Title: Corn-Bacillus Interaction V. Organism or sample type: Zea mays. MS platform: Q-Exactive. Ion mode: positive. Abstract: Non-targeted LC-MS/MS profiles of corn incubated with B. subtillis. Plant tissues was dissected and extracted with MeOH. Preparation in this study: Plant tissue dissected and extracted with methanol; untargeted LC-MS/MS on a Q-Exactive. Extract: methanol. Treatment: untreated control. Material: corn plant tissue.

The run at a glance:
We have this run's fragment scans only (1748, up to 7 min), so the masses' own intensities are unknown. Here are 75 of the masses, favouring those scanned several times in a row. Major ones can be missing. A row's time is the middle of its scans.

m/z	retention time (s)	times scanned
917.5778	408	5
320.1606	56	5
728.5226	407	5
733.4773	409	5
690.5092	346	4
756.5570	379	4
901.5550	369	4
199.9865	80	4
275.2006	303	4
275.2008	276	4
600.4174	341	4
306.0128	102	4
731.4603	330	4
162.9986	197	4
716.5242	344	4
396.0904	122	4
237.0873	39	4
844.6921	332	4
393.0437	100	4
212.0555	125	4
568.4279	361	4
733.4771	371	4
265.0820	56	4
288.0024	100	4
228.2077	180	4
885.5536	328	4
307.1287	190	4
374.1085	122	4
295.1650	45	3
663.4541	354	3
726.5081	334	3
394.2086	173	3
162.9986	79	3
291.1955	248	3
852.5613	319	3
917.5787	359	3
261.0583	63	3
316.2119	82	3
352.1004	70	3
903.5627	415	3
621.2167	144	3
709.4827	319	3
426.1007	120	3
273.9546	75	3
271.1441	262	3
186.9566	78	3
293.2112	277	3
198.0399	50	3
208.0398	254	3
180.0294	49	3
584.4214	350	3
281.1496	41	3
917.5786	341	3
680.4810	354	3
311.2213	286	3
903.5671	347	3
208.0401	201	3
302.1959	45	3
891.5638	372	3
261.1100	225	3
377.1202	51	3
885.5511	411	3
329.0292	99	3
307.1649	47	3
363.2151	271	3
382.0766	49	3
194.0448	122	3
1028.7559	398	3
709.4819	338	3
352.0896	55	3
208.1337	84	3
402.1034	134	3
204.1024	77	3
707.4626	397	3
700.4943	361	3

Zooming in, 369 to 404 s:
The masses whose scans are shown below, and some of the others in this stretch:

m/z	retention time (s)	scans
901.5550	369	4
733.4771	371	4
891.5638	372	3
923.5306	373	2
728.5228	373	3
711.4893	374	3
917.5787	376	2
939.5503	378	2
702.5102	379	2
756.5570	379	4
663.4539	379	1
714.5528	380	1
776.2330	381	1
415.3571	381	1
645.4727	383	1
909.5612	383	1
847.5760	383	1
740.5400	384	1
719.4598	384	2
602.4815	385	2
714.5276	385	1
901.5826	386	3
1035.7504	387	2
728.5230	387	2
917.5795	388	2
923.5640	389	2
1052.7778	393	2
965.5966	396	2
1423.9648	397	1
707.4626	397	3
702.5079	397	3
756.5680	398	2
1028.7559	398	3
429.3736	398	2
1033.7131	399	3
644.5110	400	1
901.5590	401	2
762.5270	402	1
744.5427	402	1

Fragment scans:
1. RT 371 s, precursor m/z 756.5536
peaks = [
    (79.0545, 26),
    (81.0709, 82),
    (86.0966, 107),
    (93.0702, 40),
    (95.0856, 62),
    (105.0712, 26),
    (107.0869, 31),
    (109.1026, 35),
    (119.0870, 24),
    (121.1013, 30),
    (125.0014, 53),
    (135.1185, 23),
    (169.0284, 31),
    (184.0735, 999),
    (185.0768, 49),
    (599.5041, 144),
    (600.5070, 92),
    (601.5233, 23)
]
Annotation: phosphatidylcholine; PC 34:3; C42H78NO8P; [M+H]+.

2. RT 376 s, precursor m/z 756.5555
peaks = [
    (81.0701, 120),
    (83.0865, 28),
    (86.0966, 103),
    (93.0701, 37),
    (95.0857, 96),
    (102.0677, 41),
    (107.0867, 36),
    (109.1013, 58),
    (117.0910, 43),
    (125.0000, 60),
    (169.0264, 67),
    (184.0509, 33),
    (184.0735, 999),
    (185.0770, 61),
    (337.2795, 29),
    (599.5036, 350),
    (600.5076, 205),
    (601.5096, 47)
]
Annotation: Lipid: PC 34:3 (C42H78NO8P, [M+H]+).

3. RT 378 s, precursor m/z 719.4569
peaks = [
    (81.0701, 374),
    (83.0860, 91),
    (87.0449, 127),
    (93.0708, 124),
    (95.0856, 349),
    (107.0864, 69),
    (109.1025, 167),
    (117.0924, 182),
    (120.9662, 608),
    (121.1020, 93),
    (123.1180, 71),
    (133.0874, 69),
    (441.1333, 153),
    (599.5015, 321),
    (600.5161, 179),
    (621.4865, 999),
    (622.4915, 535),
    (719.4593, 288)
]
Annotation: Fragments with one fitting formula: 121.1020 C9H13+, 95.0856 C7H11+, 93.0708 C7H9+, 87.0449 C4H7O2+, 81.0701 C6H9+.

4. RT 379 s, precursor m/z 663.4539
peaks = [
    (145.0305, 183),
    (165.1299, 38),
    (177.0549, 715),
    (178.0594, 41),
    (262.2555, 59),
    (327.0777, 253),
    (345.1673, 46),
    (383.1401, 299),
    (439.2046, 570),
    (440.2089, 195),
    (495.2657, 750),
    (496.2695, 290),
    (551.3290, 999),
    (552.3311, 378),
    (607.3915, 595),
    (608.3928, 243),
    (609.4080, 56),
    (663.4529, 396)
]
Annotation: Losses: C4H8 (butene) to 607.3915. Level 3: C42H63O4P | [M+H]+ | Tris(2,4-di-tert-butylphenyl)phosphate or isomer | CC(C)(C)c1ccc(OP(=O)(Oc2ccc(C(C)(C)C)cc2C(C)(C)C)Oc2ccc(C(C)(C)C)cc2C(C)(C)C)c(C(C)(C)C)c1. Belongs to Organic acids and derivatives / Organic phosphoric acids and derivatives.

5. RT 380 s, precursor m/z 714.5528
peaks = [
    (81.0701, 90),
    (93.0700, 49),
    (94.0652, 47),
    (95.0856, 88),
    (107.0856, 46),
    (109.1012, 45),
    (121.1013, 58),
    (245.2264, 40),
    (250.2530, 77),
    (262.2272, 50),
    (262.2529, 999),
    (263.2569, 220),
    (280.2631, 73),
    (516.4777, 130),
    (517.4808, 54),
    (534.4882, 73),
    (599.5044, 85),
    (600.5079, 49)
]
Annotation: Fragments: 516.4777 C34H62NO2+, 262.2529 C18H32N+, 81.0701 C6H9+. Tentatively the lipid HexCer 34:2;O3 (C40H75NO9, [M+H]+).

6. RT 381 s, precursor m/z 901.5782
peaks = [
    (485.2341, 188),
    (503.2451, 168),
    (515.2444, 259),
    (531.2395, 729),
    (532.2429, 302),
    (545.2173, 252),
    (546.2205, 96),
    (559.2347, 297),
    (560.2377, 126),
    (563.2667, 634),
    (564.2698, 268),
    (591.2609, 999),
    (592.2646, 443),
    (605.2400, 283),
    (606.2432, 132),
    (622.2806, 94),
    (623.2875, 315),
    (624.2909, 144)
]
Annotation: Likely formula C56H76N4O6 ([M+H]+, ion C56H77N4O6+).
Chance of each structure for C56H76N4O6 [M+H]+: 0.19 C=CC1=C(C)C2=NC1=CC1=NC(=CC3=C(C)C4=C(O)C(OC)(C(=O)OC)C(=C5NC(=C2)C(C)C5CCC(=O)OCC=C(C)CCCC(C)CCCC(C)CCCC(C)C)C4=N3)C(CC)=C1C; 0.81 none of these

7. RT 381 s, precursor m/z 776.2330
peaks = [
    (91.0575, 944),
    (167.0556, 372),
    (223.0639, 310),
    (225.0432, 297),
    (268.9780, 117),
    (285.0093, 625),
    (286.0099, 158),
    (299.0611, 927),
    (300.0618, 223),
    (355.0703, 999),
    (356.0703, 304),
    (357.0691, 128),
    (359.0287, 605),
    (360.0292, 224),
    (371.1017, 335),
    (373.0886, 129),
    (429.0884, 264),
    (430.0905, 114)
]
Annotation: Likely siloxane background ion.

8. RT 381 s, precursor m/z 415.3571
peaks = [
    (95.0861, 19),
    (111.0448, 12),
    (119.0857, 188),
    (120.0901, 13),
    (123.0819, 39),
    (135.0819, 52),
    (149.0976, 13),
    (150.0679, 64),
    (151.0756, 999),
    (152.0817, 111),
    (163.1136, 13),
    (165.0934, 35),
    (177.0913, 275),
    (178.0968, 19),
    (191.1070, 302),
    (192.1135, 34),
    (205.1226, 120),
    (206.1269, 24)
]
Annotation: Best ion formula, uncertain: C28H47O2+. Likely class: Prenol lipids.
Chance of each structure for C28H46O2 [M+H]+: 0.28 CC(C)=CCCC(C)CCCC(C)CCCC1(C)CCc2cc(O)c(C)c(C)c2O1; 0.13 CC(C)=CCCC(C)CCCC(C)CCCC1(C)CCc2c(C)c(O)cc(C)c2O1; 0.59 none of these

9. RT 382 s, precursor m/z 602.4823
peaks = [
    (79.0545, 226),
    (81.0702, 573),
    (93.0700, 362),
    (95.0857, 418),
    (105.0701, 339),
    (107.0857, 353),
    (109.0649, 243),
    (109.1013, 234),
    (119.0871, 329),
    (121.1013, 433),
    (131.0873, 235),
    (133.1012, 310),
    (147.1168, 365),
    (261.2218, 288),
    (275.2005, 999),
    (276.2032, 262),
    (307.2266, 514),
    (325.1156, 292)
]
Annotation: Best ion formula, uncertain: C37H64NO5+. Another ion of the same compound would help confirm this.

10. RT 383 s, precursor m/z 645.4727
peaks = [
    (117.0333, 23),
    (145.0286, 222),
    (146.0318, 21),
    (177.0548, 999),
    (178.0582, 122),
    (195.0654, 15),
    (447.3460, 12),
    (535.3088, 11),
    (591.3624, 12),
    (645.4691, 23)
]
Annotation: Best ion formula, uncertain: C39H65O7+.

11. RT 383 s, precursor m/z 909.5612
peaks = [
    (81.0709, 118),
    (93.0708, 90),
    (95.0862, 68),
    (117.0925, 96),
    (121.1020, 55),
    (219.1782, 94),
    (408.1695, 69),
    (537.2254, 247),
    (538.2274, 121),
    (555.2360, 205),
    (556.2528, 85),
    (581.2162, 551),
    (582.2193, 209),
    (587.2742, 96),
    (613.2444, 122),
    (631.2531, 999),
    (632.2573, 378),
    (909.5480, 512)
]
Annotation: Fragments with one fitting formula: 121.1020 C9H13+, 95.0862 C7H11+, 93.0708 C7H9+.

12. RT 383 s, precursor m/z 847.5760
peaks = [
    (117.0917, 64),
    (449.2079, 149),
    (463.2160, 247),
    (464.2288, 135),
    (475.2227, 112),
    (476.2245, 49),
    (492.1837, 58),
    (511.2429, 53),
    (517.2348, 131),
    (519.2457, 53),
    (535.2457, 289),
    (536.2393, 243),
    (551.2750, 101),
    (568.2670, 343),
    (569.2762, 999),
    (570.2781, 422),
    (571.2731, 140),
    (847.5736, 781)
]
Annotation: Best ion formula, uncertain: C53H75N4O5+.

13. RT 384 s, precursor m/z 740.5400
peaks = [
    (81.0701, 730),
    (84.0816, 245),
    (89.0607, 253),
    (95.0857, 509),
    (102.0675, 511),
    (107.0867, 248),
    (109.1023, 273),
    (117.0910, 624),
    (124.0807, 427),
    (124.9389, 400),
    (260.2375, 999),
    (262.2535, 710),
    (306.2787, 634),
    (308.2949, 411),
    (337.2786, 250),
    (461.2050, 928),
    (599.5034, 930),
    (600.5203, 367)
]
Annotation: Best ion formula, uncertain: C38H79NO10P+. Another ion of the same compound would help confirm this.

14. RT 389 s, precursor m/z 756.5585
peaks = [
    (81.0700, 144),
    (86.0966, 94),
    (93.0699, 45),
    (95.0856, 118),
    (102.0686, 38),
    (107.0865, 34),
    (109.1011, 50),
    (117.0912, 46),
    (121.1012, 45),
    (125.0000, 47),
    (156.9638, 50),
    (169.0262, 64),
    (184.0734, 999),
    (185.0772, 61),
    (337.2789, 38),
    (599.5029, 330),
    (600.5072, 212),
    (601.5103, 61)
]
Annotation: Lipid: PC 34:3 (C42H78NO8P, [M+H]+).

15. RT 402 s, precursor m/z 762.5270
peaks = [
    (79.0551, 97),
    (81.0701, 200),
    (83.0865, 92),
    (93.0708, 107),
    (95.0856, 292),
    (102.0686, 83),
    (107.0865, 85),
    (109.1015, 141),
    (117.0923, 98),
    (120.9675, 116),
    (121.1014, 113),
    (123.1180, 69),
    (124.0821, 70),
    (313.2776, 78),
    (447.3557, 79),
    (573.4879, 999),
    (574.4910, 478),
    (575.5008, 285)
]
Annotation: Level 3: PG 34:3 | C40H73O10P | [M+NH4]+. Only the total of carbons and double bonds is known.

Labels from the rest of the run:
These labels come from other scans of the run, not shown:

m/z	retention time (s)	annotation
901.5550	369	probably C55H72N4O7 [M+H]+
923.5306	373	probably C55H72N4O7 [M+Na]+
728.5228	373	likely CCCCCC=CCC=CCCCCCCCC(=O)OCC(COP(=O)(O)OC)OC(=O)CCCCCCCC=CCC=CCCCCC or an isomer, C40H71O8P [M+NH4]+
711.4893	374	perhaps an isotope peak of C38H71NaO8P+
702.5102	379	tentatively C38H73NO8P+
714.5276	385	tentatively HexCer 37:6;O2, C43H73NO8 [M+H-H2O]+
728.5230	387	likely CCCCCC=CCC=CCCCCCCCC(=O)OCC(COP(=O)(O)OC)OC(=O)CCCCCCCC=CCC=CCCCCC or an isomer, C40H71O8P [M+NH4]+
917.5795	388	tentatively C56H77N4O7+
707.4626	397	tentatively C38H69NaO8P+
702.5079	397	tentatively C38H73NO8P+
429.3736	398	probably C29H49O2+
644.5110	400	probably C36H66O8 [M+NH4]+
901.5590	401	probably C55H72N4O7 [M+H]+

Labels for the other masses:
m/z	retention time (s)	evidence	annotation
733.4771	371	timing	probably [M+Na]+ of the molecule that gives 728.5228 (C40H71O8P)
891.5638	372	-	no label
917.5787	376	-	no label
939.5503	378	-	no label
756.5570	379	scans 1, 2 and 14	PC 34:3, C42H78NO8P [M+H]+
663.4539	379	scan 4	tentatively Tris(2,4-di-tert-butylphenyl)phosphate or an isomer, C42H63O4P [M+H]+, usually a lab contaminant
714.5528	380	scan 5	tentatively HexCer 34:2;O3, C40H75NO9 [M+H]+
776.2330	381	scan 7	probably a siloxane background ion
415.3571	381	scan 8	tentatively C28H47O2+
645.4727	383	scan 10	tentatively C39H65O7+
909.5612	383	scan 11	no label
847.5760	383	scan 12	tentatively C53H75N4O5+
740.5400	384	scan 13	tentatively C38H79NO10P+
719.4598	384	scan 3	no label
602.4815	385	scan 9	tentatively C37H64NO5+
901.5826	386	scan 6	probably C56H76N4O6 [M+H]+
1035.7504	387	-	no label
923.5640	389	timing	probably [M+Na]+ of the molecule that gives 901.5826 (C56H76N4O6)
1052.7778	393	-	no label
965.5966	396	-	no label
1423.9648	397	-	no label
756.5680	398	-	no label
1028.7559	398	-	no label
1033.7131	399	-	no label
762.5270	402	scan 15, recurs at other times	PG 34:3 or its isomer BMP, C40H73O10P [M+NH4]+ (perhaps background, or a peak's tail)
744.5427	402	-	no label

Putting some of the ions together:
- At 373 s, 2 masses probably come from one molecule, likely CCCCCC=CCC=CCCCCCCCC(=O)OCC(COP(=O)(O)OC)OC(=O)CCCCCCCC=CCC=CCCCCC or an isomer (C40H71O8P): 728.5228 [M+NH4]+ and 733.4771 [M+Na]+.
- At 386 s, 2 masses probably come from one molecule, C56H76N4O6: 901.5826 [M+H]+ and 923.5640 [M+Na]+.